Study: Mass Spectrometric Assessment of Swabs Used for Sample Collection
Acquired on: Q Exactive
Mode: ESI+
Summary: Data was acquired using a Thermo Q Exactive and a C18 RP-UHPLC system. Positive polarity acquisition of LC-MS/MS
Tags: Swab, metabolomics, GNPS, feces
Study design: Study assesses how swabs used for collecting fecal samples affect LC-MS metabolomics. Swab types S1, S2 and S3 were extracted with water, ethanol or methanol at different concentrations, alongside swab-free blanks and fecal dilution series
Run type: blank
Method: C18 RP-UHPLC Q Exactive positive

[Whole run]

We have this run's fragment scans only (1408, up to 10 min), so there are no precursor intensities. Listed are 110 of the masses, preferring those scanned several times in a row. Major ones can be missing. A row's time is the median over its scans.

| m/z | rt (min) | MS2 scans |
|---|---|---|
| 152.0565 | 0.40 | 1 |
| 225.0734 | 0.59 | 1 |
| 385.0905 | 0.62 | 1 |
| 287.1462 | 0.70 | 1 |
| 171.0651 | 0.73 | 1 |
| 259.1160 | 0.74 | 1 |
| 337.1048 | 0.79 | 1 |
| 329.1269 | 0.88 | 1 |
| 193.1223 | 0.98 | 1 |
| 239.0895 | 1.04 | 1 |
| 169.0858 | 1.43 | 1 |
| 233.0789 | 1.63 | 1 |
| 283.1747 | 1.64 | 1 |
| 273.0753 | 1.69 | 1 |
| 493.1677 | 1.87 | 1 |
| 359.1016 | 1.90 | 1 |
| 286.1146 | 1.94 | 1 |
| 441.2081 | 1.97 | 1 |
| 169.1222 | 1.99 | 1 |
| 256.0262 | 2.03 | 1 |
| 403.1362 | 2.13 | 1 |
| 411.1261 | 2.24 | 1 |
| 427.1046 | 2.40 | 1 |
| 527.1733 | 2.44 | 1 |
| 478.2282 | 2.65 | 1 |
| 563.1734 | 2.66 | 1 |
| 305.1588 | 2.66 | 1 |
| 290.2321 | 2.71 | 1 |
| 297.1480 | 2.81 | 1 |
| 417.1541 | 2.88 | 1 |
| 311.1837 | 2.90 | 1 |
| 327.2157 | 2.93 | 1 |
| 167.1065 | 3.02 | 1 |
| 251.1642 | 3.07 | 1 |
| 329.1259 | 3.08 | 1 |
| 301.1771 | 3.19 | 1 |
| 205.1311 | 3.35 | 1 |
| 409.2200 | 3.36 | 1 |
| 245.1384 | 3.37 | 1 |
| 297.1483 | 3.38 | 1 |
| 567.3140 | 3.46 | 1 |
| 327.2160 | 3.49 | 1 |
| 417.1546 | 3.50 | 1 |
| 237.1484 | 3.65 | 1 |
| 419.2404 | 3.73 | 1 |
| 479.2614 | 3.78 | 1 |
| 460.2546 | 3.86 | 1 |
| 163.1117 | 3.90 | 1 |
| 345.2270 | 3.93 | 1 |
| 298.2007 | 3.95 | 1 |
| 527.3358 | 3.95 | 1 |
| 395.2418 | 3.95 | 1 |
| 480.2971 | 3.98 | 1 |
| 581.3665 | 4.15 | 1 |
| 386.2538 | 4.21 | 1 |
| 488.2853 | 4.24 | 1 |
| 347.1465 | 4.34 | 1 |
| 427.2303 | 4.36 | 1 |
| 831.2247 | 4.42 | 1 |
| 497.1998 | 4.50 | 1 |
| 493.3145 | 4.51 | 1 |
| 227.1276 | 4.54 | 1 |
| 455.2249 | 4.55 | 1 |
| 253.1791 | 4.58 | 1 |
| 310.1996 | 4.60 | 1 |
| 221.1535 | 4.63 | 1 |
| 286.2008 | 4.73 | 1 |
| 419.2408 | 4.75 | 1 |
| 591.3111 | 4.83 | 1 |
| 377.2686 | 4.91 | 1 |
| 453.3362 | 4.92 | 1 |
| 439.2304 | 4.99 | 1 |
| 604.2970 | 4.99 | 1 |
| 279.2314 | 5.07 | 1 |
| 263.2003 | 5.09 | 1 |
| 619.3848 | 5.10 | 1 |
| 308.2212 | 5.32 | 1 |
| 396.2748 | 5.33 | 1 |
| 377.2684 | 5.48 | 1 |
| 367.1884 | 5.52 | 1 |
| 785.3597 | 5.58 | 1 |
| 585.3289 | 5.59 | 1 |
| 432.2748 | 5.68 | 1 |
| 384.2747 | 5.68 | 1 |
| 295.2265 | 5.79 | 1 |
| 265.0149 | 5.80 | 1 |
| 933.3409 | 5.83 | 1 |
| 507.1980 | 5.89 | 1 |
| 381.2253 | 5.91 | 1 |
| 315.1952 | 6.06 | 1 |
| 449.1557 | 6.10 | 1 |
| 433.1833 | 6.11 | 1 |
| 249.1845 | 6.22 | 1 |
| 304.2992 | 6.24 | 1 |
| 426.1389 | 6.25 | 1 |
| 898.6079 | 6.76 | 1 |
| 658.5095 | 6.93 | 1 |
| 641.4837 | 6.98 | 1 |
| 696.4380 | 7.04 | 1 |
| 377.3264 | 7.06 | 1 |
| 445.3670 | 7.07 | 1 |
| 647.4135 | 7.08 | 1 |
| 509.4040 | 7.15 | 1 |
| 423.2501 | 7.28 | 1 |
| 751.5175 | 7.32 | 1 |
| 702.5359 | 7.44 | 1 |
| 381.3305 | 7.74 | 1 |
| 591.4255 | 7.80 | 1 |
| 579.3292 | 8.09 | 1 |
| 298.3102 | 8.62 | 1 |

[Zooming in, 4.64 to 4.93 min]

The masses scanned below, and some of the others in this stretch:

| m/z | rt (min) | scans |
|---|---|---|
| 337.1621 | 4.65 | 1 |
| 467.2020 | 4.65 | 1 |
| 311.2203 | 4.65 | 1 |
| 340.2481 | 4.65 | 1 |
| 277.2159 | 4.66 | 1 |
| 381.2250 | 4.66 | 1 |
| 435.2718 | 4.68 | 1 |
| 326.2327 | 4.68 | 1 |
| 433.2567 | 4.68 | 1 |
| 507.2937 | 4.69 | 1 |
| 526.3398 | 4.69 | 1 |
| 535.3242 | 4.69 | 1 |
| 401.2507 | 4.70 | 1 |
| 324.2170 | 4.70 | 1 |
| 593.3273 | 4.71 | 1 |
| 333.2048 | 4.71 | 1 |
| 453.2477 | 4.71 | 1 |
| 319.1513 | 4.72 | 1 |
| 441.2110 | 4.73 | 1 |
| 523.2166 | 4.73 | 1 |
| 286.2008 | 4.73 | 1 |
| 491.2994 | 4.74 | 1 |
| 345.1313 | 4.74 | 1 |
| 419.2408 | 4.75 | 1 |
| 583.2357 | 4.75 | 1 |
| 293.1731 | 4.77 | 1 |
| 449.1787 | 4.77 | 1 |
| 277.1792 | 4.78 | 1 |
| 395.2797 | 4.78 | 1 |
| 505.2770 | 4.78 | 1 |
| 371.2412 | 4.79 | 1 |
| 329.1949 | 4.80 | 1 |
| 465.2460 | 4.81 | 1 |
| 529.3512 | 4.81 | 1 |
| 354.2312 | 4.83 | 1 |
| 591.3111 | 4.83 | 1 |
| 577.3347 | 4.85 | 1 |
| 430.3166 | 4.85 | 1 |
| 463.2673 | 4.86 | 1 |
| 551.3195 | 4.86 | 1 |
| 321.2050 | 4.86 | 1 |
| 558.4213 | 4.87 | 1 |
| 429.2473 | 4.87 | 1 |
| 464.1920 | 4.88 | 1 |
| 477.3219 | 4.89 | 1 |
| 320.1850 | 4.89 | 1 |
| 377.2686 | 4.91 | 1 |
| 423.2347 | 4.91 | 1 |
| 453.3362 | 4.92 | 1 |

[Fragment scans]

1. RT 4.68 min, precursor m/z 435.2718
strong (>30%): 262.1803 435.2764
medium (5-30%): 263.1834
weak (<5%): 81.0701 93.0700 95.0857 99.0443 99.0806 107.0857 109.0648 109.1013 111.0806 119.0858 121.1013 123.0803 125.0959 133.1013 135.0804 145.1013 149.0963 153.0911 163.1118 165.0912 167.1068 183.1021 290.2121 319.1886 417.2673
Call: By mass alone: 163.1118 C11H15O+, 119.0858 C9H11+, 111.0806 C7H11O+, 109.0648 C7H9O+, 107.0857 C8H11+, 99.0443 C5H7O2+, 95.0857 C7H11+, 93.0700 C7H9+. No formula scored well. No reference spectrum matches.

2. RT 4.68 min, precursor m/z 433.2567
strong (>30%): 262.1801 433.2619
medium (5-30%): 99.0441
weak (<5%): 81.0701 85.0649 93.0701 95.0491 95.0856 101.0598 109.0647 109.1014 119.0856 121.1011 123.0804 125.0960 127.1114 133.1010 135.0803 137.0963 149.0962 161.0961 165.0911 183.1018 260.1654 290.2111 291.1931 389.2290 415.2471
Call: By mass alone: 149.0962 C10H13O+, 137.0963 C9H13O+, 133.1010 C10H13+, 119.0856 C9H11+, 109.0647 C7H9O+, 99.0441 C5H7O2+, 95.0856 C7H11+, 95.0491 C6H7O+, 93.0701 C7H9+, 85.0649 C5H9O+. No formula scored well. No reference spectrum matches.

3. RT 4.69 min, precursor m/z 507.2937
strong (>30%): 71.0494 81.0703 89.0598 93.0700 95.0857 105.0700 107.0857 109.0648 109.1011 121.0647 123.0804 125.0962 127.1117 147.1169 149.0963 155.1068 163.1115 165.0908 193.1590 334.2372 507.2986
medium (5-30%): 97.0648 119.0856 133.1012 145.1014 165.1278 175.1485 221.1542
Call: By mass alone: 165.1278 C11H17O+, 163.1115 C11H15O+, 155.1068 C9H15O2+, 149.0963 C10H13O+, 147.1169 C11H15+, 145.1014 C11H13+, 133.1012 C10H13+, 127.1117 C8H15O+, 121.0647 C8H9O+, 119.0856 C9H11+, 109.1011 C8H13+, 109.0648 C7H9O+, 107.0857 C8H11+, 105.0700 C8H9+, 97.0648 C6H9O+, 95.0857 C7H11+, 93.0700 C7H9+, 89.0598 C4H9O2+, 81.0703 C6H9+, 71.0494 C4H7O+. Formula candidates: C28H43O8+, score 0.46. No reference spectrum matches.

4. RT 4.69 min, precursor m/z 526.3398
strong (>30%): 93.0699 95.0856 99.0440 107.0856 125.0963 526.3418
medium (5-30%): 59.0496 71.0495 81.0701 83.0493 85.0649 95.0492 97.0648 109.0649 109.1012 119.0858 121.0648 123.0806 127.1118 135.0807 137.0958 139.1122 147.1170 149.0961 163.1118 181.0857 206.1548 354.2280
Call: By mass alone: 163.1118 C11H15O+, 149.0961 C10H13O+, 147.1170 C11H15+, 139.1122 C9H15O+, 127.1118 C8H15O+, 121.0648 C8H9O+, 119.0858 C9H11+, 109.1012 C8H13+, 109.0649 C7H9O+, 107.0856 C8H11+, 99.0440 C5H7O2+, 97.0648 C6H9O+, 95.0856 C7H11+, 95.0492 C6H7O+, 93.0699 C7H9+, 85.0649 C5H9O+, 83.0493 C5H7O+, 81.0701 C6H9+, 71.0495 C4H7O+, 59.0496 C3H7O+. Formula candidates: C25H52NO8S+, score 0.17. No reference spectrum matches.

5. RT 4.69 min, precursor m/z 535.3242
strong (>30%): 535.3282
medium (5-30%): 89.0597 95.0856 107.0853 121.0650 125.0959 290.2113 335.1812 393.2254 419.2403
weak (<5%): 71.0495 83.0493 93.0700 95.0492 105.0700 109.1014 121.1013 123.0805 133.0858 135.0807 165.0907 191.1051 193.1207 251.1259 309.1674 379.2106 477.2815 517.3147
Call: Losses from the precursor: H2O to 517.3147. By mass alone: 133.0858 C6H13O3+, 121.0650 C8H9O+, 109.1014 C8H13+, 107.0853 C8H11+, 105.0700 C8H9+, 95.0856 C7H11+, 95.0492 C6H7O+, 93.0700 C7H9+, 89.0597 C4H9O2+, 83.0493 C5H7O+, 71.0495 C4H7O+. No formula scored well. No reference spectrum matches.

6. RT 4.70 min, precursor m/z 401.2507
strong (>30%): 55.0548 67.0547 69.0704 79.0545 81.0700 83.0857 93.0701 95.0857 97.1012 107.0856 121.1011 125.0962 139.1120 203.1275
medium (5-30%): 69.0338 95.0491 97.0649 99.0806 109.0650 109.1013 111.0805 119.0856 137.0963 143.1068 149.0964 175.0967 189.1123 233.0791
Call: Likely formula C21H36O7 ([M+H]+, ion C21H37O7+). Confidence 0.77.
Peak assignments:
- 55.0548 C4H7+
- 67.0547 C5H7+
- 69.0338 C4H5O+
- 69.0704 C5H9+
- 79.0545 C6H7+
- 81.0700 C6H9+
- 83.0857 C6H11+
- 93.0701 C7H9+
- 95.0491 C6H7O+
- 95.0857 C7H11+
- 97.0649 C6H9O+
- 97.1012 C7H13+
- 99.0806 C6H11O+
- 107.0856 C8H11+
- 109.0650 C7H9O+
- 109.1013 C8H13+
- 111.0805 C7H11O+
- 119.0856 C9H11+
- 137.0963 C9H13O+
- 139.1120 C9H15O+
- 143.1068 C8H15O2+
- 149.0964 C10H13O+
- 175.0967 C8H15O4+
- 189.1123 C9H17O4+
- 203.1275 C10H19O4+
Candidates for C21H36O7 [M+H]+, with the chance of each:
- Bonactin, CCC(O)CC1CCC(C(C)C(=O)OC(C)CC2CCC(C(C)C(=O)O)O2)O1, p=0.10
- not listed, p=0.90

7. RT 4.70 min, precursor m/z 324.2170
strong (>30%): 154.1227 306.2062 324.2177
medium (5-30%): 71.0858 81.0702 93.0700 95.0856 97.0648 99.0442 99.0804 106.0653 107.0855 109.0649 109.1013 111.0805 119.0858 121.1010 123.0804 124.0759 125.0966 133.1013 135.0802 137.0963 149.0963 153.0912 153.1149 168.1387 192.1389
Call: The ion is C18H30NO4+. Confidence 0.99.
Peak assignments:
- 71.0858 C5H11+
- 81.0702 C6H9+
- 93.0700 C7H9+
- 95.0856 C7H11+
- 97.0648 C6H9O+
- 99.0442 C5H7O2+
- 99.0804 C6H11O+
- 106.0653 C7H8N+
- 107.0855 C8H11+
- 109.0649 C7H9O+
- 109.1013 C8H13+
- 111.0805 C7H11O+
- 119.0858 C9H11+
- 124.0759 C7H10NO+
- 133.1013 C10H13+
- 137.0963 C9H13O+
- 149.0963 C10H13O+
- 153.0912 C9H13O2+
- 154.1227 C9H16NO+
- 168.1387 C10H18NO+
- 192.1389 C12H18NO+
- 306.2062 C18H28NO3+ (loss of H2O)
- 324.2177 C18H30NO4+ (precursor)

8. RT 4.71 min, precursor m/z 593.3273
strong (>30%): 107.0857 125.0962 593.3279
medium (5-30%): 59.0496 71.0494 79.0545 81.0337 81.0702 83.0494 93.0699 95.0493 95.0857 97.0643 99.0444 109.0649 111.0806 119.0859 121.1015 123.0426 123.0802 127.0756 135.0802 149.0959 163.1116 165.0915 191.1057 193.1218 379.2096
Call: By mass alone: 165.0915 C10H13O2+, 163.1116 C11H15O+, 149.0959 C10H13O+, 127.0756 C7H11O2+, 119.0859 C9H11+, 111.0806 C7H11O+, 109.0649 C7H9O+, 107.0857 C8H11+, 99.0444 C5H7O2+, 95.0857 C7H11+, 95.0493 C6H7O+, 93.0699 C7H9+, 83.0494 C5H7O+, 81.0702 C6H9+, 81.0337 C5H5O+, 79.0545 C6H7+, 71.0494 C4H7O+, 59.0496 C3H7O+. Formula candidates: C30H50NaO10+, score 0.14; C39H45O5+, score 0.10. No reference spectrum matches.

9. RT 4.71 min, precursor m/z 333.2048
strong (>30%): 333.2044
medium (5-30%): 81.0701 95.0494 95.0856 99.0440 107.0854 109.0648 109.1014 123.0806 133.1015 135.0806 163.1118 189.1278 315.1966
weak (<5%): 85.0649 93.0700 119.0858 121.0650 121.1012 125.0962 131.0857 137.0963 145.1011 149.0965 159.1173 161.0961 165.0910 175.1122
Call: The ion is C20H29O4+. Confidence 0.93.
Peak assignments:
- 81.0701 C6H9+
- 85.0649 C5H9O+
- 93.0700 C7H9+
- 95.0494 C6H7O+
- 95.0856 C7H11+
- 99.0440 C5H7O2+
- 107.0854 C8H11+
- 109.0648 C7H9O+
- 109.1014 C8H13+
- 119.0858 C9H11+
- 121.0650 C8H9O+
- 131.0857 C10H11+
- 133.1015 C10H13+
- 137.0963 C9H13O+
- 145.1011 C11H13+
- 149.0965 C10H13O+
- 159.1173 C12H15+
- 161.0961 C11H13O+
- 163.1118 C11H15O+
- 165.0910 C10H13O2+
- 175.1122 C12H15O+
- 189.1278 C13H17O+
- 315.1966 C20H27O3+ (loss of H2O)
- 333.2044 C20H29O4+ (precursor)

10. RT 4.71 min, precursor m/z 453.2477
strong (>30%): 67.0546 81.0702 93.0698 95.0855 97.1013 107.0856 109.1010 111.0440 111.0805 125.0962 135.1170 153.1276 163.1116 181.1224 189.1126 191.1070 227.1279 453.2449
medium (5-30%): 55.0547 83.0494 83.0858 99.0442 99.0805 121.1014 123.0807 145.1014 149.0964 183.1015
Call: The ion is C24H37O8+. Confidence 0.95.
Peak assignments:
- 55.0547 C4H7+
- 67.0546 C5H7+
- 81.0702 C6H9+
- 83.0494 C5H7O+
- 83.0858 C6H11+
- 93.0698 C7H9+
- 95.0855 C7H11+
- 97.1013 C7H13+
- 99.0442 C5H7O2+
- 99.0805 C6H11O+
- 107.0856 C8H11+
- 109.1010 C8H13+
- 111.0440 C6H7O2+
- 111.0805 C7H11O+
- 135.1170 C10H15+
- 145.1014 C11H13+
- 149.0964 C10H13O+
- 153.1276 C10H17O+
- 163.1116 C11H15O+
- 181.1224 C11H17O2+
- 183.1015 C10H15O3+
- 189.1126 C9H17O4+
- 191.1070 C12H15O2+
- 227.1279 C12H19O4+
- 453.2449 C24H37O8+ (precursor)

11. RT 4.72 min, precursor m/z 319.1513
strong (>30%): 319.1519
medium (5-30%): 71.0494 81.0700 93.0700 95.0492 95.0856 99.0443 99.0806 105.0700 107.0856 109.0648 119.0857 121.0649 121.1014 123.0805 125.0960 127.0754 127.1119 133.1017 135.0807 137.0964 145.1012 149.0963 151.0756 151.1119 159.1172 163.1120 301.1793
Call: Likely formula C16H24O5 ([M+Na]+, ion C16H24NaO5+). Confidence 0.85.
Peak assignments:
- 71.0494 C4H7O+
- 81.0700 C6H9+
- 93.0700 C7H9+
- 95.0492 C6H7O+
- 95.0856 C7H11+
- 99.0443 C5H7O2+
- 99.0806 C6H11O+
- 105.0700 C8H9+
- 107.0856 C8H11+
- 109.0648 C7H9O+
- 119.0857 C9H11+
- 121.0649 C8H9O+
- 127.0754 C7H11O2+
- 127.1119 C8H15O+
- 133.1017 C10H13+
- 137.0964 C9H13O+
- 145.1012 C11H13+
- 149.0963 C10H13O+
- 151.0756 C9H11O2+
- 151.1119 C10H15O+
- 159.1172 C12H15+
- 163.1120 C11H15O+
- 319.1519 C16H24NaO5+ (precursor)

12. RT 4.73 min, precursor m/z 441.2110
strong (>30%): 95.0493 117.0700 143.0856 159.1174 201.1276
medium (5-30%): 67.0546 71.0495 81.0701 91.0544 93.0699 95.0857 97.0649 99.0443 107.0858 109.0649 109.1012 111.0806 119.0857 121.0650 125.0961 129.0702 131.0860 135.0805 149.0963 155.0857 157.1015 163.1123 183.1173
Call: Likely formula C22H32O9 ([M+H]+, ion C22H33O9+). Confidence 0.84.
Peak assignments:
- 67.0546 C5H7+
- 71.0495 C4H7O+
- 81.0701 C6H9+
- 91.0544 C7H7+
- 93.0699 C7H9+
- 95.0493 C6H7O+
- 95.0857 C7H11+
- 97.0649 C6H9O+
- 99.0443 C5H7O2+
- 107.0858 C8H11+
- 109.0649 C7H9O+
- 109.1012 C8H13+
- 111.0806 C7H11O+
- 117.0700 C9H9+
- 119.0857 C9H11+
- 121.0650 C8H9O+
- 129.0702 C10H9+
- 131.0860 C10H11+
- 143.0856 C11H11+
- 149.0963 C10H13O+
- 155.0857 C12H11+
- 157.1015 C12H13+
- 159.1174 C12H15+
- 163.1123 C11H15O+
- 183.1173 C14H15+
- 201.1276 C14H17O+

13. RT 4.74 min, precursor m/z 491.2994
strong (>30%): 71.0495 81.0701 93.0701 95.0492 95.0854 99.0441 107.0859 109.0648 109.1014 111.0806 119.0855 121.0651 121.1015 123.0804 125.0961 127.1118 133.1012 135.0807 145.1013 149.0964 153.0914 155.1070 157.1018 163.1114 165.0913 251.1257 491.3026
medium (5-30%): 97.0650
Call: Tentative composition C28H43O7+. Confidence 0.83.
Peak assignments:
- 71.0495 C4H7O+
- 81.0701 C6H9+
- 93.0701 C7H9+
- 95.0492 C6H7O+
- 95.0854 C7H11+
- 97.0650 C6H9O+
- 99.0441 C5H7O2+
- 107.0859 C8H11+
- 109.0648 C7H9O+
- 109.1014 C8H13+
- 111.0806 C7H11O+
- 119.0855 C9H11+
- 121.0651 C8H9O+
- 127.1118 C8H15O+
- 133.1012 C10H13+
- 145.1013 C11H13+
- 149.0964 C10H13O+
- 153.0914 C9H13O2+
- 155.1070 C9H15O2+
- 157.1018 C12H13+
- 163.1114 C11H15O+
- 165.0913 C10H13O2+
- 491.3026 C28H43O7+ (precursor)

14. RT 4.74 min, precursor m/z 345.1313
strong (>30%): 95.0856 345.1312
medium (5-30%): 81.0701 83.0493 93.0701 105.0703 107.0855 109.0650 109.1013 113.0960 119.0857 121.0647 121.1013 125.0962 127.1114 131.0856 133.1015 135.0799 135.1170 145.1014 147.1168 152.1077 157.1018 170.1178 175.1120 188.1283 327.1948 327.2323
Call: Tentative composition C17H22NaO6+. Another ion of the same compound would help confirm this. Confidence 0.71.
Peak assignments:
- 81.0701 C6H9+
- 83.0493 C5H7O+
- 93.0701 C7H9+
- 95.0856 C7H11+
- 105.0703 C8H9+
- 107.0855 C8H11+
- 109.0650 C7H9O+
- 109.1013 C8H13+
- 113.0960 C7H13O+
- 119.0857 C9H11+
- 121.0647 C8H9O+
- 127.1114 C8H15O+
- 131.0856 C10H11+
- 133.1015 C10H13+
- 135.1170 C10H15+
- 145.1014 C11H13+
- 147.1168 C11H15+
- 157.1018 C12H13+
- 175.1120 C12H15O+
- 345.1312 C17H22NaO6+ (precursor)

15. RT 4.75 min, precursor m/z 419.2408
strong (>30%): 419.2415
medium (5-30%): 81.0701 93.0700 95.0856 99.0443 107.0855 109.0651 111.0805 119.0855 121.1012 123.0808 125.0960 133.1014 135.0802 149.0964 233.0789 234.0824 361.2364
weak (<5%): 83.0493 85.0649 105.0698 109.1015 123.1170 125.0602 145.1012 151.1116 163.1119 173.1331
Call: Tentative composition C22H36NaO6+. A better scan would help confirm this. Confidence 0.72.
Peak assignments:
- 81.0701 C6H9+
- 83.0493 C5H7O+
- 85.0649 C5H9O+
- 93.0700 C7H9+
- 95.0856 C7H11+
- 99.0443 C5H7O2+
- 105.0698 C8H9+
- 107.0855 C8H11+
- 109.0651 C7H9O+
- 109.1015 C8H13+
- 111.0805 C7H11O+
- 119.0855 C9H11+
- 123.1170 C9H15+
- 125.0602 C7H9O2+
- 133.1014 C10H13+
- 145.1012 C11H13+
- 149.0964 C10H13O+
- 151.1116 C10H15O+
- 163.1119 C11H15O+
- 173.1331 C13H17+
- 233.0789 C11H14NaO4+
- 419.2415 C22H36NaO6+ (precursor)

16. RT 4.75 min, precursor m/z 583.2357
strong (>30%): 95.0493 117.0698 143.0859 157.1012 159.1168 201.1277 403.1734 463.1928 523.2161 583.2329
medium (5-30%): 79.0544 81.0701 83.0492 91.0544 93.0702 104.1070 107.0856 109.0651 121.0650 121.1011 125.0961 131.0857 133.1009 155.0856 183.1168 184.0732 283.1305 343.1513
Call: Losses from the precursor: C2H4O2 to 523.2161, C6H12O6 to 403.1734. By mass alone: 159.1168 C12H15+, 157.1012 C12H13+, 155.0856 C12H11+, 143.0859 C11H11+, 133.1009 C10H13+, 131.0857 C10H11+, 121.0650 C8H9O+, 117.0698 C9H9+, 109.0651 C7H9O+, 107.0856 C8H11+, 104.1070 C5H14NO+, 95.0493 C6H7O+, 93.0702 C7H9+, 91.0544 C7H7+, 83.0492 C5H7O+, 81.0701 C6H9+, 79.0544 C6H7+. No formula scored well. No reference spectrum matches.

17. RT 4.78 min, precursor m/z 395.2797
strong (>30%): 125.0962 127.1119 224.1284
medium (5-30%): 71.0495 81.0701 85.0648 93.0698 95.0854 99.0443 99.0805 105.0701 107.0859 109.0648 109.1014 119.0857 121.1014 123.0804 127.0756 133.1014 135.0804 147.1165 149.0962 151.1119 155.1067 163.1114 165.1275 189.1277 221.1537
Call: The ion is C23H39O5+. Confidence 0.98.
Peak assignments:
- 71.0495 C4H7O+
- 81.0701 C6H9+
- 85.0648 C5H9O+
- 93.0698 C7H9+
- 95.0854 C7H11+
- 99.0443 C5H7O2+
- 99.0805 C6H11O+
- 105.0701 C8H9+
- 107.0859 C8H11+
- 109.0648 C7H9O+
- 109.1014 C8H13+
- 119.0857 C9H11+
- 127.0756 C7H11O2+
- 127.1119 C8H15O+
- 133.1014 C10H13+
- 147.1165 C11H15+
- 149.0962 C10H13O+
- 151.1119 C10H15O+
- 155.1067 C9H15O2+
- 163.1114 C11H15O+
- 165.1275 C11H17O+
- 189.1277 C13H17O+
- 221.1537 C14H21O2+

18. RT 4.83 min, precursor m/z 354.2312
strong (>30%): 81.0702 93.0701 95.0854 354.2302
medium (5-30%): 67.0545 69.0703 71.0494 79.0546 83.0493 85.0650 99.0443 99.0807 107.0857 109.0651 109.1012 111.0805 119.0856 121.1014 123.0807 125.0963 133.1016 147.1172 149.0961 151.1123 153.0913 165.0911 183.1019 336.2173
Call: By mass alone: 153.0913 C9H13O2+, 151.1123 C10H15O+, 149.0961 C10H13O+, 147.1172 C11H15+, 133.1016 C10H13+, 119.0856 C9H11+, 111.0805 C7H11O+, 109.1012 C8H13+, 109.0651 C7H9O+, 107.0857 C8H11+, 99.0807 C6H11O+, 99.0443 C5H7O2+, 95.0854 C7H11+, 93.0701 C7H9+, 85.0650 C5H9O+, 83.0493 C5H7O+, 81.0702 C6H9+, 79.0546 C6H7+, 71.0494 C4H7O+, 69.0703 C5H9+, 67.0545 C5H7+. Formula candidates: C16H36NO5S+, score 0.10. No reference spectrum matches.

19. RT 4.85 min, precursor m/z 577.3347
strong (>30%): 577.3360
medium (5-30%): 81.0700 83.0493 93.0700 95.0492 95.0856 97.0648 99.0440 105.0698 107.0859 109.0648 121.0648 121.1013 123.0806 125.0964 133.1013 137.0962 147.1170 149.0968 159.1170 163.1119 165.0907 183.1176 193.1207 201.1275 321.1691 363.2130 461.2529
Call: The ion is C32H49O9+. Confidence 0.98.
Peak assignments:
- 81.0700 C6H9+
- 83.0493 C5H7O+
- 93.0700 C7H9+
- 95.0492 C6H7O+
- 95.0856 C7H11+
- 97.0648 C6H9O+
- 99.0440 C5H7O2+
- 105.0698 C8H9+
- 107.0859 C8H11+
- 109.0648 C7H9O+
- 121.0648 C8H9O+
- 133.1013 C10H13+
- 137.0962 C9H13O+
- 147.1170 C11H15+
- 149.0968 C10H13O+
- 159.1170 C12H15+
- 163.1119 C11H15O+
- 165.0907 C10H13O2+
- 183.1176 C14H15+
- 201.1275 C14H17O+
- 321.1691 C18H25O5+
- 461.2529 C26H37O7+
- 577.3360 C32H49O9+ (precursor)

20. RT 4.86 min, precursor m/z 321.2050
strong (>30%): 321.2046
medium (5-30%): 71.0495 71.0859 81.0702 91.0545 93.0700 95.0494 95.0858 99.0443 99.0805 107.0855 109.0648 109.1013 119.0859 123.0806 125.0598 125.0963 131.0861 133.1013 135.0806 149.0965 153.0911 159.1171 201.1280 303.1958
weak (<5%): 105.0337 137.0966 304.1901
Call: Likely formula C19H28O4 ([M+H]+, ion C19H29O4+). Confidence 0.84.
Peak assignments:
- 71.0495 C4H7O+
- 71.0859 C5H11+
- 81.0702 C6H9+
- 91.0545 C7H7+
- 93.0700 C7H9+
- 95.0494 C6H7O+
- 95.0858 C7H11+
- 99.0443 C5H7O2+
- 99.0805 C6H11O+
- 105.0337 C7H5O+
- 107.0855 C8H11+
- 109.0648 C7H9O+
- 109.1013 C8H13+
- 119.0859 C9H11+
- 125.0598 C7H9O2+
- 131.0861 C10H11+
- 133.1013 C10H13+
- 137.0966 C9H13O+
- 149.0965 C10H13O+
- 153.0911 C9H13O2+
- 159.1171 C12H15+
- 201.1280 C14H17O+
- 303.1958 C19H27O3+ (loss of H2O)
- 321.2046 C19H29O4+ (precursor)

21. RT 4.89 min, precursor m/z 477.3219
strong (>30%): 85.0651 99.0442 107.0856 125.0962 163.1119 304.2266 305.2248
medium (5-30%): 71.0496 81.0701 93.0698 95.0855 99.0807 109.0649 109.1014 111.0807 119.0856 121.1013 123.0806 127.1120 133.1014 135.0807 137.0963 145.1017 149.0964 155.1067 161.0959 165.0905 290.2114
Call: The ion is C28H45O6+. Confidence 0.95.
Peak assignments:
- 71.0496 C4H7O+
- 81.0701 C6H9+
- 85.0651 C5H9O+
- 93.0698 C7H9+
- 95.0855 C7H11+
- 99.0442 C5H7O2+
- 99.0807 C6H11O+
- 107.0856 C8H11+
- 109.0649 C7H9O+
- 109.1014 C8H13+
- 111.0807 C7H11O+
- 119.0856 C9H11+
- 127.1120 C8H15O+
- 133.1014 C10H13+
- 137.0963 C9H13O+
- 145.1017 C11H13+
- 149.0964 C10H13O+
- 155.1067 C9H15O2+
- 161.0959 C11H13O+
- 163.1119 C11H15O+
- 165.0905 C10H13O2+

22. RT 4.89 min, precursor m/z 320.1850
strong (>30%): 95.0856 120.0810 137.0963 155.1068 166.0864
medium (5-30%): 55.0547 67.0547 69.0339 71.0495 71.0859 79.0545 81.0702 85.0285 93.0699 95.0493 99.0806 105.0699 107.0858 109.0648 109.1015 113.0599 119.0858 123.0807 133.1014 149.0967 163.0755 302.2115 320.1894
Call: The ion is C18H26NO4+. Confidence 0.99.
Peak assignments:
- 55.0547 C4H7+
- 67.0547 C5H7+
- 69.0339 C4H5O+
- 71.0495 C4H7O+
- 71.0859 C5H11+
- 79.0545 C6H7+
- 81.0702 C6H9+
- 85.0285 C4H5O2+
- 93.0699 C7H9+
- 95.0493 C6H7O+
- 95.0856 C7H11+
- 99.0806 C6H11O+
- 105.0699 C8H9+
- 107.0858 C8H11+
- 109.0648 C7H9O+
- 109.1015 C8H13+
- 113.0599 C6H9O2+
- 119.0858 C9H11+
- 120.0810 C8H10N+
- 133.1014 C10H13+
- 137.0963 C9H13O+
- 149.0967 C10H13O+
- 155.1068 C9H15O2+
- 163.0755 C10H11O2+
- 166.0864 C9H12NO2+
- 320.1894 C18H26NO4+ (precursor)

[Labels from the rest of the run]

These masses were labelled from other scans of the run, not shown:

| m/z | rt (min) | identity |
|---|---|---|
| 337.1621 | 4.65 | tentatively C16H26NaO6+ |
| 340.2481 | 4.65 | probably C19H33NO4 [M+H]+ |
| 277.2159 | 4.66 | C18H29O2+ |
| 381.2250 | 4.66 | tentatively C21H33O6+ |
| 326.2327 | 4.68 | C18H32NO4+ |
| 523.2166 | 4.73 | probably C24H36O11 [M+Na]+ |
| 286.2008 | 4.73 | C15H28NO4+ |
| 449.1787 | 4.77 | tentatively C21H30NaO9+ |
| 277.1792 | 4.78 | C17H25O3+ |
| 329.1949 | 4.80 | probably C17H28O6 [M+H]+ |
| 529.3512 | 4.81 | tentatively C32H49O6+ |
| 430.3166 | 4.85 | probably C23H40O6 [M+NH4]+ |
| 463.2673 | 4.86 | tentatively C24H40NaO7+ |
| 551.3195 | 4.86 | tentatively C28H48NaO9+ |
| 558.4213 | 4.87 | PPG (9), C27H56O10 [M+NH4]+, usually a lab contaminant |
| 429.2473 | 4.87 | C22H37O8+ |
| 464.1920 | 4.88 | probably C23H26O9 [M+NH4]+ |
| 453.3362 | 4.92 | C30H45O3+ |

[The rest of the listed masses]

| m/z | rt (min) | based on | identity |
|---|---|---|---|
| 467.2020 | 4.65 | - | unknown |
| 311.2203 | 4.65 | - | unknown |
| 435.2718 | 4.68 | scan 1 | unknown |
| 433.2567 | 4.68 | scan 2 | unknown |
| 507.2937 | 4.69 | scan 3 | unknown |
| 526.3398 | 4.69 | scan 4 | unknown |
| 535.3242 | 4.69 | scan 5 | unknown |
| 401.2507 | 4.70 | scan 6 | probably C21H36O7 [M+H]+ |
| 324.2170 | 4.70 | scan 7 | C18H30NO4+ |
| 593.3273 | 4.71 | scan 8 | unknown |
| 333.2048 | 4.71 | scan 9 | C20H29O4+ |
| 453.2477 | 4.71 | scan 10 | C24H37O8+ |
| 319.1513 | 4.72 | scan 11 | probably C16H24O5 [M+Na]+ |
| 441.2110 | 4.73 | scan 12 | probably C22H32O9 [M+H]+ |
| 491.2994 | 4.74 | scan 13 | tentatively C28H43O7+ |
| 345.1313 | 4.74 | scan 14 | tentatively C17H22NaO6+ |
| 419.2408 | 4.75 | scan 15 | tentatively C22H36NaO6+ |
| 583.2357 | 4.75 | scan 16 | unknown |
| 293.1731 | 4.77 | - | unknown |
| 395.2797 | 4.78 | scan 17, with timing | probably [M+H-H2O]+ of the molecule that gives 430.3166 (C23H40O6) |
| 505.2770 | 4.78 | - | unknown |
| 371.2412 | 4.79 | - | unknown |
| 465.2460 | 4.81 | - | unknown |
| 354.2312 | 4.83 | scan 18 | unknown |
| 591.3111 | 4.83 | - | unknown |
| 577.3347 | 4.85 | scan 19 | C32H49O9+ |
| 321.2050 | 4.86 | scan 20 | probably C19H28O4 [M+H]+ |
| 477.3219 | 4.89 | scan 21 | C28H45O6+ |
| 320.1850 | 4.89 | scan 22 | C18H26NO4+ |
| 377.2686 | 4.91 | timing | probably [M+H-2H2O]+ of the molecule that gives 430.3166 (C23H40O6) |
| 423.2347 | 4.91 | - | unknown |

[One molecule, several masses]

- At 4.85 min, 3 masses probably come from one molecule, C23H40O6: 430.3166 [M+NH4]+, 395.2797 [M+H-H2O]+ and 377.2686 [M+H-2H2O]+.